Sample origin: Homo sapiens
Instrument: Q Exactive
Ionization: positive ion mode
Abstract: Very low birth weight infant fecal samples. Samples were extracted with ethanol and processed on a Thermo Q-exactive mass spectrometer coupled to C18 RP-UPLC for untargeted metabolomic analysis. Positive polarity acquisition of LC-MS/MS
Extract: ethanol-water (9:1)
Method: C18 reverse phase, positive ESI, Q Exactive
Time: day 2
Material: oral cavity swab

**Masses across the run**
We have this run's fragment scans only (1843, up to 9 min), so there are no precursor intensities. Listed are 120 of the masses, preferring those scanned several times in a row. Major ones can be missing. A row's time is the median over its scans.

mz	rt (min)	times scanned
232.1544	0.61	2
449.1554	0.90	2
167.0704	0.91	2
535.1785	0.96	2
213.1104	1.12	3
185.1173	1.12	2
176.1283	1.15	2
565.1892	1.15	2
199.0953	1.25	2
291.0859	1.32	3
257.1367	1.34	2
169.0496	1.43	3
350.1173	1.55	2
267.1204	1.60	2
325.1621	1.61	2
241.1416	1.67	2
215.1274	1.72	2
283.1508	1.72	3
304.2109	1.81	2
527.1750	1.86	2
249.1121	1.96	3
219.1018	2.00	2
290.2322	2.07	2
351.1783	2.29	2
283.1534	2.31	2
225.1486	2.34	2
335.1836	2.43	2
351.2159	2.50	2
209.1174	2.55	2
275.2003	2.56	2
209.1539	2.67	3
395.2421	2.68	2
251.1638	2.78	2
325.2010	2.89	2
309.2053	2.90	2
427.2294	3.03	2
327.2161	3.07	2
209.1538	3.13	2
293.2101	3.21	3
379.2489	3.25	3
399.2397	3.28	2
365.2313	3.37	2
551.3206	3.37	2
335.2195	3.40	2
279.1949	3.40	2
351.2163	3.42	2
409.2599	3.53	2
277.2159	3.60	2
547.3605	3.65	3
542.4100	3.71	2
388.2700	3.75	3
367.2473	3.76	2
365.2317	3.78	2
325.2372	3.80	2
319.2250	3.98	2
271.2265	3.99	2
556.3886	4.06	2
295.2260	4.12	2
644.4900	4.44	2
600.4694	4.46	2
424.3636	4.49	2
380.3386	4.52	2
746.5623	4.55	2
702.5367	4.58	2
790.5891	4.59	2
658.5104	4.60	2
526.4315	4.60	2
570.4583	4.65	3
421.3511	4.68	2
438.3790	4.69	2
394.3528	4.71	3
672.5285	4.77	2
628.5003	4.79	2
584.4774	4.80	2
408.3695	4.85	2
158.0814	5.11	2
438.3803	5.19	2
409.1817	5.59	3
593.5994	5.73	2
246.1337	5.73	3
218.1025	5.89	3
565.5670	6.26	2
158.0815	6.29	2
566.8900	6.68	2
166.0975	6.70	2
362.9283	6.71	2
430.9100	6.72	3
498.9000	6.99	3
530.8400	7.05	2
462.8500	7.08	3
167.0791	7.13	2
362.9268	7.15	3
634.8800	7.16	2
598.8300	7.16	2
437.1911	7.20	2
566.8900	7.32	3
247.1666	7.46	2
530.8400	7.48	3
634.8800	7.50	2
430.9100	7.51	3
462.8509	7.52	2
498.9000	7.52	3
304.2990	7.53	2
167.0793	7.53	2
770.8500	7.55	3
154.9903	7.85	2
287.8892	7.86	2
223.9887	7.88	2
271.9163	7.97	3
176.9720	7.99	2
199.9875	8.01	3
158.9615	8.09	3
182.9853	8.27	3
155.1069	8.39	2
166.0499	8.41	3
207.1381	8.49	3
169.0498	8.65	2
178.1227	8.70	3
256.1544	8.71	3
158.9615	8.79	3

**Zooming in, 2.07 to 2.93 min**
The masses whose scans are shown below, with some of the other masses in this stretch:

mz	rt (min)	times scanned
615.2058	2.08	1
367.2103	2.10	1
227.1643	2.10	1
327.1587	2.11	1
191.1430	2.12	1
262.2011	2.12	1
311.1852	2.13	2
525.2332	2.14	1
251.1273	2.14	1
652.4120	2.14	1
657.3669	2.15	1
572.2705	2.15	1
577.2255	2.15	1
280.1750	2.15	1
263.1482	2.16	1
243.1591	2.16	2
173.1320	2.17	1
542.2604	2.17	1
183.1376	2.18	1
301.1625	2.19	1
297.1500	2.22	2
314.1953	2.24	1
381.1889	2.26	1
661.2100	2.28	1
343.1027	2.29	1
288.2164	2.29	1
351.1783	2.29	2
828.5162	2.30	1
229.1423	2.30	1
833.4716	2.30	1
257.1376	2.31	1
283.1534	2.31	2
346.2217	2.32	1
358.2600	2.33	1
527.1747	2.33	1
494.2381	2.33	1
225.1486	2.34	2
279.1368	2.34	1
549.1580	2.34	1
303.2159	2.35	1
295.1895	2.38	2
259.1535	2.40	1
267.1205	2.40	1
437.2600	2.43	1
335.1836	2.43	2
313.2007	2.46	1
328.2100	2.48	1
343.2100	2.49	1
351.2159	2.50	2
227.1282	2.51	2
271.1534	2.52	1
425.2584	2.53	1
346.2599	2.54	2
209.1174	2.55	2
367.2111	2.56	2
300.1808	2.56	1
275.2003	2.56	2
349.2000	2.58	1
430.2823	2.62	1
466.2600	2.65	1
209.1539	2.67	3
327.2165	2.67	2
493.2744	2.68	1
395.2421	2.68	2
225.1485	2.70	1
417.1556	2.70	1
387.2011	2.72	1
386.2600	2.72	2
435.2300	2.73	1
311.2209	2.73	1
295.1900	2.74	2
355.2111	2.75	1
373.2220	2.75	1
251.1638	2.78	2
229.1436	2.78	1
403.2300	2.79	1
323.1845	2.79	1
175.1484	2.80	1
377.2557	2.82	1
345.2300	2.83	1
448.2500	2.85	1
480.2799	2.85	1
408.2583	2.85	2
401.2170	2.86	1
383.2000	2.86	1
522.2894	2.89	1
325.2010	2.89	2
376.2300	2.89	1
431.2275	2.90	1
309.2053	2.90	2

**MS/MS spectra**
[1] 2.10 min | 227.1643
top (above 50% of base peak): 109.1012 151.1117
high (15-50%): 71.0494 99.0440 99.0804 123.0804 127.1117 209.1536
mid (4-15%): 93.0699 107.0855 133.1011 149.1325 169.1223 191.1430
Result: The ion is C13H23O3+. Confidence 1.00.
Annotated peaks:
209.1536: C13H21O2+ loss of H2O
191.1430: C13H19O+ loss of 2 H2O
169.1223: C10H17O2+ loss of C3H6O
151.1117: C10H15O+ loss of C3H8O2
149.1325: C11H17+ loss of C2H6O3
133.1011: C10H13+
127.1117: C8H15O+ loss of C5H8O2
109.1012: C8H13+ loss of C5H10O3
107.0855: C8H11+ loss of C5H12O3
99.0804: C6H11O+ loss of C7H12O2
99.0440: C5H7O2+ loss of C8H16O
93.0699: C7H9+ loss of C6H14O3
71.0494: C4H7O+ loss of C9H16O2

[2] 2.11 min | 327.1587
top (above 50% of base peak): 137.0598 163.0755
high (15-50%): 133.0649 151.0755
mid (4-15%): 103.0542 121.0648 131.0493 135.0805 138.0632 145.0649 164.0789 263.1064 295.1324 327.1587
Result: The ion is C20H23O4+. Confidence 1.00.
Annotated peaks:
327.1587: C20H23O4+ precursor
295.1324: C19H19O3+ loss of CH4O
263.1064: C18H15O2+
163.0755: C10H11O2+ loss of C10H12O2
151.0755: C9H11O2+ loss of C11H12O2
145.0649: C10H9O+ loss of C10H14O3
137.0598: C8H9O2+ loss of C12H14O2
135.0805: C9H11O+ loss of C11H12O3
133.0649: C9H9O+ loss of C11H14O3
131.0493: C9H7O+ loss of C11H16O3
121.0648: C8H9O+
103.0542: C8H7+

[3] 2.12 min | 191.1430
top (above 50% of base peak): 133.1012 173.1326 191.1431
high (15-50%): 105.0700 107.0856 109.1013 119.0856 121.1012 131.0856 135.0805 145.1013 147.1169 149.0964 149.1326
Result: The ion is C13H19O+. Confidence 1.00.
Annotated peaks:
191.1431: C13H19O+ precursor
173.1326: C13H17+ loss of H2O
149.1326: C11H17+ loss of C2H2O
149.0964: C10H13O+ loss of C3H6
147.1169: C11H15+ loss of C2H4O
145.1013: C11H13+ loss of C2H6O
135.0805: C9H11O+ loss of C4H8
133.1012: C10H13+ loss of C3H6O
131.0856: C10H11+ loss of C3H8O
121.1012: C9H13+ loss of C4H6O
119.0856: C9H11+ loss of C4H8O
109.1013: C8H13+ loss of C5H6O
107.0856: C8H11+ loss of C5H8O
105.0700: C8H9+ loss of C5H10O

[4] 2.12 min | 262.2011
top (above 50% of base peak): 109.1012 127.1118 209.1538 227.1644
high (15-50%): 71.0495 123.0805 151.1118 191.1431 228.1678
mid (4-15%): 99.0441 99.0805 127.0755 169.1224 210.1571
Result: Likely formula C13H24O4 ([M+NH4]+, ion C13H28NO4+). Confidence 0.99.
Annotated peaks:
227.1644: C13H23O3+ loss of H2O + NH3
209.1538: C13H21O2+ loss of 2 H2O + NH3
191.1431: C13H19O+
169.1224: C10H17O2+
151.1118: C10H15O+
127.1118: C8H15O+ loss of C5H13NO3
127.0755: C7H11O2+
109.1012: C8H13+
99.0805: C6H11O+ loss of C7H17NO3
99.0441: C5H7O2+
71.0495: C4H7O+ loss of C9H21NO3
Ranked candidates for C13H24O4 [M+NH4]+:
CC(=O)CCC(O)C1(C)CCC(C(C)(C)O)O1, p=0.11
other, p=0.89

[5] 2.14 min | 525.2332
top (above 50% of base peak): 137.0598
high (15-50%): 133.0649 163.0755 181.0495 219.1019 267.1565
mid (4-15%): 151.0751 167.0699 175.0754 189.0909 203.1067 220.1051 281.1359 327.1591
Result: Likely formula C26H36O11 ([M+H]+, ion C26H37O11+). Confidence 0.95.
Annotated peaks:
327.1591: C20H23O4+ loss of C6H14O7
219.1019: C13H15O3+
203.1067: C13H15O2+
189.0909: C12H13O2+
181.0495: C9H9O4+
175.0754: C11H11O2+
167.0699: C9H11O3+
163.0755: C10H11O2+
151.0751: C9H11O2+
137.0598: C8H9O2+
133.0649: C9H9O+
Ranked candidates for C26H36O11 [M+H]+:
Secoisolariciresinol monoglucoside, COc1cc(CC(CO)C(COC2OC(CO)C(O)C(O)C2O)Cc2ccc(O)c(OC)c2)ccc1O, p=0.13
other, p=0.87

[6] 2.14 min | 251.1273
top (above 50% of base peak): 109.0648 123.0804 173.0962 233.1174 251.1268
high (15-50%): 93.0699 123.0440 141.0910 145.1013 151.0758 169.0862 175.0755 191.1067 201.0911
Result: The ion is C14H19O4+. Confidence 1.00.
Annotated peaks:
251.1268: C14H19O4+ precursor
233.1174: C14H17O3+ loss of H2O
201.0911: C13H13O2+
191.1067: C12H15O2+ loss of C2H4O2
175.0755: C11H11O2+ loss of C3H8O2
173.0962: C12H13O+ loss of C2H6O3
169.0862: C9H13O3+ loss of C5H6O
151.0758: C9H11O2+ loss of C5H8O2
145.1013: C11H13+ loss of C3H6O4
141.0910: C8H13O2+ loss of C6H6O2
123.0440: C7H7O2+ loss of C7H12O2
109.0648: C7H9O+ loss of C7H10O3
93.0699: C7H9+ loss of C7H10O4

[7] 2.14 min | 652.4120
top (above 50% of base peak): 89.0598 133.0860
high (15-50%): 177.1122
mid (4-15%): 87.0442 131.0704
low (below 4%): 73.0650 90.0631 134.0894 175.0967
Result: Formula C28H58O15, ion [M+NH4]+. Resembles HO-PEG14-OH (C(COCCOCCOCCOCCOCCOCCOCCOCCO)OCCOCCOCCOCCOCCO) but not peak for peak; possibly an isomer.
Annotated peaks:
177.1122: C8H17O4+
175.0967: C8H15O4+
133.0860: C6H13O3+
131.0704: C6H11O3+
89.0598: C4H9O2+
87.0442: C4H7O2+
73.0650: C4H9O+

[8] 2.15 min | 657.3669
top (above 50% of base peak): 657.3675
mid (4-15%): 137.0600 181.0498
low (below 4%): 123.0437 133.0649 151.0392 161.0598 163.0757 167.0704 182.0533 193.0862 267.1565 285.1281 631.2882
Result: Comes out with scan 7, and together they fit one molecule, C28H58O15, as [M+NH4]+ there and [M+Na]+ here. Likely HO-PEG14-OH, OCCOCCOCCOCCOCCOCCOCCOCCOCCOCCOCCOCCOCCOCCO (C28H58O15, [M+Na]+). A better scan would help confirm this. Confidence 0.72.
Annotated peaks:
657.3675: C28H58NaO15+ precursor
285.1281: C21H17O+
193.0862: C11H13O3+
181.0498: C9H9O4+
167.0704: C9H11O3+
163.0757: C10H11O2+
161.0598: C10H9O2+
151.0392: C8H7O3+
137.0600: C8H9O2+
133.0649: C9H9O+
123.0437: C7H7O2+
Ranked candidates for C28H58O15 [M+Na]+:
HO-PEG14-OH, OCCOCCOCCOCCOCCOCCOCCOCCOCCOCCOCCOCCOCCOCCO, p=0.72
other, p=0.28

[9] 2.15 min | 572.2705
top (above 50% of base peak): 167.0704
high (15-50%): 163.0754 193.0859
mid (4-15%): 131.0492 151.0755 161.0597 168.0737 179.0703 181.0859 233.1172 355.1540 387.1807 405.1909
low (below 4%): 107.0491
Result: Tentatively Ssioriside, COc1cc(CC(CO)C(COC2OCC(O)C(O)C2O)Cc2cc(OC)c(O)c(OC)c2)cc(OC)c1O or a related isomer (C27H38O12, [M+NH4]+). Confidence 0.69.
Annotated peaks:
405.1909: C22H29O7+ loss of C5H13NO5
233.1172: C14H17O3+
193.0859: C11H13O3+
181.0859: C10H13O3+
179.0703: C10H11O3+
167.0704: C9H11O3+
163.0754: C10H11O2+
161.0597: C10H9O2+
151.0755: C9H11O2+
131.0492: C9H7O+

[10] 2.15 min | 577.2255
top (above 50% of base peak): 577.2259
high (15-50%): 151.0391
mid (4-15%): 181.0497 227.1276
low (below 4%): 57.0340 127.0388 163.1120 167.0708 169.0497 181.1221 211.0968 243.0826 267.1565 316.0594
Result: Appears at about the same time as scan 9, and together they fit one molecule, C27H38O12, as [M+NH4]+ there and [M+Na]+ here. So this ion is probably C27H38NaO12+.
Annotated peaks:
577.2259: C27H38NaO12+ precursor
316.0594: C16H12O7+•
267.1565: C13H24NaO4+
227.1276: C12H19O4+
211.0968: C11H15O4+
181.1221: C11H17O2+
181.0497: C9H9O4+
169.0497: C8H9O4+
167.0708: C9H11O3+
163.1120: C11H15O+
151.0391: C8H7O3+
127.0388: C6H7O3+
57.0340: C3H5O+
Ranked candidates for C27H38O12 [M+Na]+:
Ssioriside, COc1cc(CC(CO)C(COC2OCC(O)C(O)C2O)Cc2cc(OC)c(O)c(OC)c2)cc(OC)c1O, p=0.33
other, p=0.67

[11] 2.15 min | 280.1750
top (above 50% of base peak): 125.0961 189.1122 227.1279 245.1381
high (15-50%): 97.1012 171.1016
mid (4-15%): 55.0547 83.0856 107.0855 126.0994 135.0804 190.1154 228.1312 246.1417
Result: Likely formula C12H22O6 ([M+NH4]+, ion C12H26NO6+). Confidence 1.00.
Annotated peaks:
245.1381: C12H21O5+ loss of H2O + NH3
227.1279: C12H19O4+ loss of 2 H2O + NH3
189.1122: C9H17O4+ loss of C3H9NO2
171.1016: C9H15O3+
135.0804: C9H11O+
125.0961: C8H13O+
107.0855: C8H11+
97.1012: C7H13+ loss of C5H13NO6
83.0856: C6H11+ loss of C6H15NO6
55.0547: C4H7+

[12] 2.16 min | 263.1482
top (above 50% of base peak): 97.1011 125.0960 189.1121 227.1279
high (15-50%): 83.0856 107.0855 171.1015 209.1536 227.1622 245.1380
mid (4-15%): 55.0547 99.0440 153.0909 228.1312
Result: Appears at about the same time as scan 11, and the two masses fit one molecule, C12H22O6, as [M+NH4]+ there and [M+H]+ here. [M+H]+ of C12H22O6. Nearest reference: MG 9:1;O2; the fit is partial.
Annotated peaks:
245.1380: C12H21O5+ loss of H2O
227.1279: C12H19O4+ loss of 2 H2O
189.1121: C9H17O4+ loss of C3H6O2
171.1015: C9H15O3+ loss of C3H8O3
153.0909: C9H13O2+
125.0960: C8H13O+ loss of C4H10O5
107.0855: C8H11+
97.1011: C7H13+ loss of C5H10O6
83.0856: C6H11+ loss of C6H12O6
55.0547: C4H7+

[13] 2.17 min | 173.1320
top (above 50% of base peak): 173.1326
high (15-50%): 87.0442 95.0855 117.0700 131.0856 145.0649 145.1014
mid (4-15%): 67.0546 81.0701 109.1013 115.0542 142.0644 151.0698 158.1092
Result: The ion is C13H17+. Confidence 0.98.
Annotated peaks:
173.1326: C13H17+ precursor
158.1092: C12H14+•
145.1014: C11H13+ loss of C2H4
131.0856: C10H11+ loss of C3H6
117.0700: C9H9+ loss of C4H8
115.0542: C9H7+ loss of C4H10
109.1013: C8H13+ loss of C5H4
95.0855: C7H11+ loss of C6H6
81.0701: C6H9+ loss of C7H8
67.0546: C5H7+ loss of C8H10

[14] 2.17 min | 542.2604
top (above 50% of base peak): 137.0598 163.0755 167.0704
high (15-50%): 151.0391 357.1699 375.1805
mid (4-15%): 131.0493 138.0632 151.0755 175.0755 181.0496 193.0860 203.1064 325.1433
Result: Appears at about the same time as scan 5, and the two masses fit one molecule, C26H36O11, as [M+H]+ there and [M+NH4]+ here. So this ion is probably C26H40NO11+.
Annotated peaks:
375.1805: C21H27O6+ loss of C5H13NO5
203.1064: C13H15O2+
193.0860: C11H13O3+
181.0496: C9H9O4+
175.0755: C11H11O2+
167.0704: C9H11O3+
163.0755: C10H11O2+
151.0755: C9H11O2+
151.0391: C8H7O3+
137.0598: C8H9O2+
131.0493: C9H7O+

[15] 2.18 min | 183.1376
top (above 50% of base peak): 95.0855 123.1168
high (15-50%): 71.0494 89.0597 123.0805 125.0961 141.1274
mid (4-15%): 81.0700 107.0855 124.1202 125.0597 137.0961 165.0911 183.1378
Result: The ion is C11H19O2+. Confidence 1.00.
Annotated peaks:
183.1378: C11H19O2+ precursor
141.1274: C9H17O+ loss of C2H2O
137.0961: C9H13O+ loss of C2H6O
125.0961: C8H13O+ loss of C3H6O
125.0597: C7H9O2+ loss of C4H10
123.1168: C9H15+ loss of C2H4O2
107.0855: C8H11+ loss of C3H8O2
95.0855: C7H11+ loss of C4H8O2
81.0700: C6H9+ loss of C5H10O2
71.0494: C4H7O+ loss of C7H12O

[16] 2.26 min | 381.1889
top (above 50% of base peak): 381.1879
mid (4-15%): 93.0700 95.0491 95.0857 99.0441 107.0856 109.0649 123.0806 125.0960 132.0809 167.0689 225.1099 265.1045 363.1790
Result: Likely formula C18H30O7 ([M+Na]+, ion C18H30NaO7+). Confidence 0.82.
Annotated peaks:
381.1879: C18H30NaO7+ precursor
363.1790: C18H28NaO6+ loss of H2O
265.1045: C12H18NaO5+ loss of C6H12O2
225.1099: C10H18NaO4+ loss of C8H12O3
167.0689: C7H12NaO3+
125.0960: C8H13O+
109.0649: C7H9O+
107.0856: C8H11+
99.0441: C5H7O2+
95.0857: C7H11+
95.0491: C6H7O+
93.0700: C7H9+

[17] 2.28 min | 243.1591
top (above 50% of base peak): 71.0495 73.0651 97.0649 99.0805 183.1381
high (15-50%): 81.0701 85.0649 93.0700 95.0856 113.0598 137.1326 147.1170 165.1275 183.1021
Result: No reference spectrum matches. Formula: undetermined. Mass differences fit C2H4O2 to 183.1381. Small ions: 137.1326 C10H17+, 95.0856 C7H11+, 93.0700 C7H9+, 85.0649 C5H9O+, 81.0701 C6H9+, 73.0651 C4H9O+, 71.0495 C4H7O+.

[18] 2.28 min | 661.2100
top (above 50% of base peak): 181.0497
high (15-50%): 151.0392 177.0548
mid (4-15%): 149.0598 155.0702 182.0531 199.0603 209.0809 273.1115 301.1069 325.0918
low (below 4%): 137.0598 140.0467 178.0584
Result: The ion is C32H37O15+. Confidence 0.98.
Annotated peaks:
325.0918: C15H17O8+
301.1069: C17H17O5+
273.1115: C16H17O4+
209.0809: C11H13O4+
199.0603: C9H11O5+
181.0497: C9H9O4+
177.0548: C10H9O3+
155.0702: C8H11O3+
151.0392: C8H7O3+
149.0598: C9H9O2+

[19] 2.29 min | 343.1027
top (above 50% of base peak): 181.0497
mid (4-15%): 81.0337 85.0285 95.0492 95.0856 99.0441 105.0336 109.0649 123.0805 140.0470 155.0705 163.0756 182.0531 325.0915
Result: Tentatively COc1cc(C(=O)OCC2OC(O)C(O)C(O)C2O)cc(OC)c1O or a related isomer (C15H20O10, [M+H-H2O]+). Confidence 0.63.
Annotated peaks:
325.0915: C15H17O8+ loss of H2O
181.0497: C9H9O4+ loss of C6H10O5
163.0756: C10H11O2+ loss of C5H8O7
155.0705: C8H11O3+ loss of C7H8O6
109.0649: C7H9O+
105.0336: C7H5O+
99.0441: C5H7O2+
95.0856: C7H11+
95.0492: C6H7O+
85.0285: C4H5O2+
81.0337: C5H5O+

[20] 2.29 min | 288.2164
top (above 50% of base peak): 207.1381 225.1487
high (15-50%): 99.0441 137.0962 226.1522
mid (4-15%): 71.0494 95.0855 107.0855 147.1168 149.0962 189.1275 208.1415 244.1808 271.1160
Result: Likely formula C15H26O4 ([M+NH4]+, ion C15H30NO4+). Confidence 0.81.
Annotated peaks:
225.1487: C13H21O3+
207.1381: C13H19O2+
189.1275: C13H17O+
149.0962: C10H13O+
147.1168: C11H15+
137.0962: C9H13O+
107.0855: C8H11+
99.0441: C5H7O2+ loss of C10H23NO2
95.0855: C7H11+ loss of C8H19NO4
71.0494: C4H7O+

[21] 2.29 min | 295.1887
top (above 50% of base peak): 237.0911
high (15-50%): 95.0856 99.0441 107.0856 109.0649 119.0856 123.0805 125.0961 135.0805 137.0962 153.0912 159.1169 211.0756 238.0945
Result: Likely formula C17H26O4 ([M+H]+, ion C17H27O4+). Confidence 0.79.
Annotated peaks:
159.1169: C12H15+ loss of C5H12O4
153.0912: C9H13O2+ loss of C8H14O2
137.0962: C9H13O+ loss of C8H14O3
135.0805: C9H11O+ loss of C8H16O3
125.0961: C8H13O+ loss of C9H14O3
119.0856: C9H11+ loss of C8H16O4
109.0649: C7H9O+ loss of C10H18O3
107.0856: C8H11+ loss of C9H16O4
99.0441: C5H7O2+ loss of C12H20O2
95.0856: C7H11+

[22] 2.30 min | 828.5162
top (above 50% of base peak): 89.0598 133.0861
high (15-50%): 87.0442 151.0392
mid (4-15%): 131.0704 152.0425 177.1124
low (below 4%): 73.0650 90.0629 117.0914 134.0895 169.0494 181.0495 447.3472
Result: [M+NH4]+ of C36H74O19; best candidate, uncertain: OCCOCCOCCOCCOCCOCCOCCOCCOCCOCCOCCOCCOCCOCCOCCOCCOCCOCCO. Confidence 0.70.
Annotated peaks:
177.1124: C8H17O4+
151.0392: C8H7O3+
133.0861: C6H13O3+
131.0704: C6H11O3+
89.0598: C4H9O2+
87.0442: C4H7O2+
Ranked candidates for C36H74O19 [M+NH4]+:
OCCOCCOCCOCCOCCOCCOCCOCCOCCOCCOCCOCCOCCOCCOCCOCCOCCOCCO, p=0.70
other, p=0.30

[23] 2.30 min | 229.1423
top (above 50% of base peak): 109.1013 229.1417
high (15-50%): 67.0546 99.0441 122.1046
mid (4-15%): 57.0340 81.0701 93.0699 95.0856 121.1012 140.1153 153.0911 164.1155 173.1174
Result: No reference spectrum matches. Formula: undetermined. Small ions: 121.1012 C9H13+, 109.1013 C8H13+, 95.0856 C7H11+, 93.0699 C7H9+, 81.0701 C6H9+, 67.0546 C5H7+, 57.0340 C3H5O+.

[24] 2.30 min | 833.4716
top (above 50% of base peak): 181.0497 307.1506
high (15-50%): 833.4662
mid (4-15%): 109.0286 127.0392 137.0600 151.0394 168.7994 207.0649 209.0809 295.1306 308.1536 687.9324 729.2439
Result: Elutes with scan 22, and the two masses fit one molecule, C36H74O19, as [M+NH4]+ there and [M+Na]+ here. [M+Na]+ of C36H74O19; best candidate, uncertain: OCCOCCOCCOCCOCCOCCOCCOCCOCCOCCOCCOCCOCCOCCOCCOCCOCCOCCO. Confidence 0.64. Class: Organooxygen compounds. Another ion of the same compound would help confirm this.
Annotated peaks:
833.4662: C36H74NaO19+ precursor
209.0809: C11H13O4+
207.0649: C11H11O4+
181.0497: C9H9O4+
151.0394: C8H7O3+
137.0600: C8H9O2+
127.0392: C6H7O3+
109.0286: C6H5O2+

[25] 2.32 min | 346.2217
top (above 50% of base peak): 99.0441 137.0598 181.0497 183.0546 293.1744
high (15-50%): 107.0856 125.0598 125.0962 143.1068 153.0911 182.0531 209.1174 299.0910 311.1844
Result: Likely formula C17H28O6 ([M+NH4]+, ion C17H32NO6+). Confidence 0.89.
Annotated peaks:
311.1844: C17H27O5+ loss of H2O + NH3
293.1744: C17H25O4+ loss of 2 H2O + NH3
181.0497: C9H9O4+
153.0911: C9H13O2+ loss of C8H19NO4
143.1068: C8H15O2+
137.0598: C8H9O2+
125.0962: C8H13O+
125.0598: C7H9O2+
107.0856: C8H11+
99.0441: C5H7O2+

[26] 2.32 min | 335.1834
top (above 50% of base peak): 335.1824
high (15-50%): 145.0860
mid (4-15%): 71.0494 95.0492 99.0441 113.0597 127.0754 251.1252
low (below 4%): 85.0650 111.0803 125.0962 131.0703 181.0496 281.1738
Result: Best ion formula, uncertain: C17H28NaO5+. Confidence 0.61.
Annotated peaks:
335.1824: C17H28NaO5+ precursor
251.1252: C12H20NaO4+ loss of C5H8O
181.0496: C9H9O4+
145.0860: C7H13O3+ loss of C10H15NaO2
131.0703: C6H11O3+
127.0754: C7H11O2+
125.0962: C8H13O+
113.0597: C6H9O2+
111.0803: C7H11O+
99.0441: C5H7O2+
95.0492: C6H7O+
85.0650: C5H9O+
71.0494: C4H7O+

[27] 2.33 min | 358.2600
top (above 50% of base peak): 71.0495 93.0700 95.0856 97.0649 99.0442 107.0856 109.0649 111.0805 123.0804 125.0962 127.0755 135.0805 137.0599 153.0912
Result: Best ion formula, uncertain: C19H36NO5+. A better scan would help confirm this. Confidence 0.75.
Annotated peaks:
153.0912: C9H13O2+
137.0599: C8H9O2+
135.0805: C9H11O+
127.0755: C7H11O2+
125.0962: C8H13O+
111.0805: C7H11O+
109.0649: C7H9O+
107.0856: C8H11+
99.0442: C5H7O2+
97.0649: C6H9O+
95.0856: C7H11+
93.0700: C7H9+
71.0495: C4H7O+

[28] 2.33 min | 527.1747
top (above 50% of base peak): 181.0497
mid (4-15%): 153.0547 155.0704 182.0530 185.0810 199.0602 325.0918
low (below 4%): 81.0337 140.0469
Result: Tentatively COc1cc(C(=O)OCC2OC(Oc3cc(OC)c(OC)c(OC)c3)C(O)C(O)C2O)cc(OC)c1O or a related isomer (C24H30O13, [M+H]+). Confidence 0.53.
Annotated peaks:
325.0918: C15H17O8+
199.0602: C9H11O5+
185.0810: C9H13O4+
181.0497: C9H9O4+
155.0704: C8H11O3+
153.0547: C8H9O3+
Ranked candidates for C24H30O13 [M+H]+:
COc1cc(C(=O)OCC2OC(Oc3cc(OC)c(OC)c(OC)c3)C(O)C(O)C2O)cc(OC)c1O, p=0.12
COc1cc(OC)c(OC2OC(COC(=O)c3cc(OC)c(O)c(OC)c3)C(O)C(O)C2O)c(OC)c1 (in silico), p=0.04
other, p=0.84

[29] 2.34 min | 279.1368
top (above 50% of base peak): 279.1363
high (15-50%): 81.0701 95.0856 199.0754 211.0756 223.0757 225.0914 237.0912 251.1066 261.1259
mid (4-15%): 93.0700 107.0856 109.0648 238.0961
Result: Likely formula C19H18O2 ([M+H]+, ion C19H19O2+). Confidence 0.85.
Annotated peaks:
279.1363: C19H19O2+ precursor
251.1066: C17H15O2+ loss of C2H4
237.0912: C16H13O2+ loss of C3H6
225.0914: C15H13O2+ loss of C4H6
223.0757: C15H11O2+ loss of C4H8
211.0756: C14H11O2+ loss of C5H8
199.0754: C13H11O2+ loss of C6H8
109.0648: C7H9O+ loss of C12H10O
107.0856: C8H11+ loss of C11H8O2
95.0856: C7H11+ loss of C12H8O2
93.0700: C7H9+ loss of C12H10O2
81.0701: C6H9+ loss of C13H10O2
Ranked candidates for C19H18O2 [M+H]+:
Oc1ccc2cc1-c1cc(ccc1O)CCC=CC=CC2, p=0.20
Oc1ccc2cc1Oc1ccc(cc1)CCC=CC=CC2, p=0.08
other, p=0.72

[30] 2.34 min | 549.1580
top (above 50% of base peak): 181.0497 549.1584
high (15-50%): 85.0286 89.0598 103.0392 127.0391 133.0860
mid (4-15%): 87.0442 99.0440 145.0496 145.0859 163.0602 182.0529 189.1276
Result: Elutes with scan 28, and the two masses fit one molecule, C24H30O13, as [M+H]+ there and [M+Na]+ here. That would make the ion C24H30NaO13+.
Annotated peaks:
549.1584: C24H30NaO13+ precursor
189.1276: C13H17O+
181.0497: C9H9O4+
163.0602: C6H11O5+
145.0859: C7H13O3+
145.0496: C6H9O4+
133.0860: C6H13O3+
127.0391: C6H7O3+
103.0392: C4H7O3+
99.0440: C5H7O2+
89.0598: C4H9O2+
87.0442: C4H7O2+
85.0286: C4H5O2+

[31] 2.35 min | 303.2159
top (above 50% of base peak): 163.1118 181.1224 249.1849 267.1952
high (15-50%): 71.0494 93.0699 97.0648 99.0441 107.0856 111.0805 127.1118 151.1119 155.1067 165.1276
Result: Likely formula C16H30O5 ([M+H]+, ion C16H31O5+). Confidence 0.82.
Annotated peaks:
267.1952: C16H27O3+ loss of 2 H2O
249.1849: C16H25O2+ loss of 3 H2O
165.1276: C11H17O+
163.1118: C11H15O+
155.1067: C9H15O2+ loss of C7H16O3
151.1119: C10H15O+
127.1118: C8H15O+ loss of C8H16O4
111.0805: C7H11O+ loss of C9H20O4
107.0856: C8H11+
99.0441: C5H7O2+
97.0648: C6H9O+
93.0699: C7H9+
71.0494: C4H7O+

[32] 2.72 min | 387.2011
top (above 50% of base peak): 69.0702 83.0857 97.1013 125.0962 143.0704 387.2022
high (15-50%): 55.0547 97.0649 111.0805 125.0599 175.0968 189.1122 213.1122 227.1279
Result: The ion is C19H31O8+. Confidence 0.96.
Annotated peaks:
387.2022: C19H31O8+ precursor
227.1279: C12H19O4+ loss of C7H12O4
213.1122: C11H17O4+ loss of C8H14O4
189.1122: C9H17O4+ loss of C10H14O4
175.0968: C8H15O4+
143.0704: C7H11O3+
125.0962: C8H13O+
125.0599: C7H9O2+
111.0805: C7H11O+
97.1013: C7H13+
97.0649: C6H9O+
83.0857: C6H11+
69.0702: C5H9+
55.0547: C4H7+

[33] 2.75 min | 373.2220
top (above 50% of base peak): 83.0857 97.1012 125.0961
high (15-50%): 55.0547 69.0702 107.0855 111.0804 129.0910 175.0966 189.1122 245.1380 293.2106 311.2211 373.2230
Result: Best ion formula, uncertain: C19H33O7+. Confidence 0.88.
Annotated peaks:
373.2230: C19H33O7+ precursor
311.2211: C18H31O4+ loss of CH2O3
293.2106: C18H29O3+ loss of CH4O4
245.1380: C12H21O5+ loss of C7H12O2
189.1122: C9H17O4+ loss of C10H16O3
175.0966: C8H15O4+ loss of C11H18O3
129.0910: C7H13O2+
125.0961: C8H13O+
111.0804: C7H11O+
107.0855: C8H11+
97.1012: C7H13+
83.0857: C6H11+
69.0702: C5H9+
55.0547: C4H7+

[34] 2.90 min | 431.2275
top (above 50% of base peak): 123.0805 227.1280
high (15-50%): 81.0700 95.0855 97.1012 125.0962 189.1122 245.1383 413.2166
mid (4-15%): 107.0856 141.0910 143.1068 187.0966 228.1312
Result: The ion is C21H35O9+. Confidence 0.96.
Annotated peaks:
413.2166: C21H33O8+ loss of H2O
245.1383: C12H21O5+ loss of C9H14O4
227.1280: C12H19O4+
189.1122: C9H17O4+
187.0966: C9H15O4+
143.1068: C8H15O2+
141.0910: C8H13O2+
125.0962: C8H13O+
107.0856: C8H11+
97.1012: C7H13+
95.0855: C7H11+
81.0700: C6H9+

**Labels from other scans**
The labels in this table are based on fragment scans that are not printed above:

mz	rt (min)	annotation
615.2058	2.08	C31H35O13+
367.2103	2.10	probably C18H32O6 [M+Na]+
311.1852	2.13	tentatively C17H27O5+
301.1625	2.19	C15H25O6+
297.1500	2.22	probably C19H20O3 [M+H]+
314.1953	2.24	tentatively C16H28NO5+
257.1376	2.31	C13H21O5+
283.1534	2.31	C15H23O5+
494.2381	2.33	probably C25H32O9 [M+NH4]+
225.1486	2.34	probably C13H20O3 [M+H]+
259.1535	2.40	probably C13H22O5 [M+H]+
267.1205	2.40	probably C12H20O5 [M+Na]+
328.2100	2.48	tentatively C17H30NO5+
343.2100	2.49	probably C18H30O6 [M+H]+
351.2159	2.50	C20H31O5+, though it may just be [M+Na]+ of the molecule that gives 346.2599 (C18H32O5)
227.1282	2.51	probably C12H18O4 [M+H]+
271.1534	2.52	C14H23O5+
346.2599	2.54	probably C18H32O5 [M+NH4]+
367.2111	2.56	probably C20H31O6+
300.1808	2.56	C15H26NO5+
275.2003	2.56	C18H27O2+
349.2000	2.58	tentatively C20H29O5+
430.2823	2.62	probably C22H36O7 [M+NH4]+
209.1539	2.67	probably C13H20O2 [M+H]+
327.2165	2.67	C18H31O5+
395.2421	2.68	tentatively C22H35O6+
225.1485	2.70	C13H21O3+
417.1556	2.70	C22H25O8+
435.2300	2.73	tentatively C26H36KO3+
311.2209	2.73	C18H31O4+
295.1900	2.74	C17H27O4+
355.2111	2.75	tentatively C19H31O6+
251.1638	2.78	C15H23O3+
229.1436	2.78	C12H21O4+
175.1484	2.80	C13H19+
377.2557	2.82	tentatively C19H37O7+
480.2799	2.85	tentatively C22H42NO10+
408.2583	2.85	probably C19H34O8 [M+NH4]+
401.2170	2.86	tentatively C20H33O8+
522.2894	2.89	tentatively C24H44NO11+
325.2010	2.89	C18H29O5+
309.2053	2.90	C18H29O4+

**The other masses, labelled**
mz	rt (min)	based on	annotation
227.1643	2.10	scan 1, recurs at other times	C13H23O3+ (perhaps background, or a peak's tail)
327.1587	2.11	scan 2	C20H23O4+
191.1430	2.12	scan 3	C13H19O+
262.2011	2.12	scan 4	probably C13H24O4 [M+NH4]+
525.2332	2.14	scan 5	probably C26H36O11 [M+H]+
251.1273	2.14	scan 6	C14H19O4+
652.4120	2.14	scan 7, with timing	probably [M+NH4]+ of the molecule that gives 657.3669 (likely HO-PEG14-OH), usually a lab contaminant
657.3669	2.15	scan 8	likely HO-PEG14-OH, C28H58O15 [M+Na]+, usually a lab contaminant
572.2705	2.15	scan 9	tentatively Ssioriside or an isomer, C27H38O12 [M+NH4]+
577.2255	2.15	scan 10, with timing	probably [M+Na]+ of the molecule that gives 572.2705 (tentatively Ssioriside or an isomer)
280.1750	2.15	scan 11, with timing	probably [M+NH4]+ of the molecule that gives 263.1482 (tentatively MG 9:1;O2 or an isomer)
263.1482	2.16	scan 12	tentatively MG 9:1;O2 or an isomer, C12H22O6 [M+H]+
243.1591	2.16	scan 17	not assigned
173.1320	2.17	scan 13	C13H17+
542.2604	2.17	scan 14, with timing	probably [M+NH4]+ of the molecule that gives 525.2332 (C26H36O11)
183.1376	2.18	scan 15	C11H19O2+
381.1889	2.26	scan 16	probably C18H30O7 [M+Na]+
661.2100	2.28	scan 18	C32H37O15+
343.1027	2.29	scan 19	tentatively COc1cc(C(=O)OCC2OC(O)C(O)C(O)C2O)cc(OC)c1O or an isomer, C15H20O10 [M+H-H2O]+
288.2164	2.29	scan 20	probably C15H26O4 [M+NH4]+
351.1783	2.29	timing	probably [M+Na]+ of the molecule that gives 346.2217 (C17H28O6)
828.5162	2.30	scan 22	tentatively OCCOCCOCCOCCOCCOCCOCCOCCOCCOCCOCCOCCOCCOCCOCCOCCOCCOCCO, C36H74O19 [M+NH4]+, usually a lab contaminant
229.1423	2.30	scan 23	not assigned
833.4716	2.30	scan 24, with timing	probably [M+Na]+ of the molecule that gives 828.5162 (C36H74O19), usually a lab contaminant
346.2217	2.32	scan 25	probably C17H28O6 [M+NH4]+
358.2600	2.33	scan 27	tentatively C19H36NO5+
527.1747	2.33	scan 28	tentatively COc1cc(C(=O)OCC2OC(Oc3cc(OC)c(OC)c(OC)c3)C(O)C(O)C2O)cc(OC)c1O or an isomer, C24H30O13 [M+H]+
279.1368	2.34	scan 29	probably C19H18O2 [M+H]+
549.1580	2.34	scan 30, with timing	probably [M+Na]+ of the molecule that gives 527.1747 (C24H30O13)
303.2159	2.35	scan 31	probably C16H30O5 [M+H]+
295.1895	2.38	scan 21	probably C17H26O4 [M+H]+
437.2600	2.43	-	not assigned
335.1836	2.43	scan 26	tentatively C17H28NaO5+
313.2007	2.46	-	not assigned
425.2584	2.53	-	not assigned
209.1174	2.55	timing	probably [M+H-H2O]+ of the molecule that gives 227.1282 (C12H18O4)
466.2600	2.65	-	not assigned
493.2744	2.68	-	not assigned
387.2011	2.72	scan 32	C19H31O8+
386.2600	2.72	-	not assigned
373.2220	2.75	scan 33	tentatively C19H33O7+
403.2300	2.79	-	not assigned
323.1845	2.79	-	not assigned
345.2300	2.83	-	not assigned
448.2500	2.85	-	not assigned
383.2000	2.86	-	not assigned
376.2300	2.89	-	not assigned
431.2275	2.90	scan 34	C21H35O9+

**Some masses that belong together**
- At 2.14 min, 2 masses probably come from one molecule, C26H36O11: 525.2332 [M+H]+ and 542.2604 [M+NH4]+.
- At 2.15 min, 2 masses probably come from one molecule, likely HO-PEG14-OH (C28H58O15), usually a lab contaminant: 657.3669 [M+Na]+ and 652.4120 [M+NH4]+.
- At 2.15 min, 2 masses probably come from one molecule, tentatively Ssioriside or an isomer (C27H38O12): 572.2705 [M+NH4]+ and 577.2255 [M+Na]+.
- At 2.16 min, 2 masses probably come from one molecule, tentatively MG 9:1;O2 or an isomer (C12H22O6): 263.1482 [M+H]+ and 280.1750 [M+NH4]+.
- At 2.30 min, 2 masses probably come from one molecule, tentatively OCCOCCOCCOCCOCCOCCOCCOCCOCCOCCOCCOCCOCCOCCOCCOCCOCCOCCO (C36H74O19), usually a lab contaminant: 828.5162 [M+NH4]+ and 833.4716 [M+Na]+.
- At 2.32 min, 2 masses probably come from one molecule, C17H28O6: 346.2217 [M+NH4]+ and 351.1783 [M+Na]+.
- At 2.33 min, 2 masses probably come from one molecule, tentatively COc1cc(C(=O)OCC2OC(Oc3cc(OC)c(OC)c(OC)c3)C(O)C(O)C2O)cc(OC)c1O or an isomer (C24H30O13): 527.1747 [M+H]+ and 549.1580 [M+Na]+.
- At 2.51 min, 2 masses probably come from one molecule, C12H18O4: 227.1282 [M+H]+ and 209.1174 [M+H-H2O]+.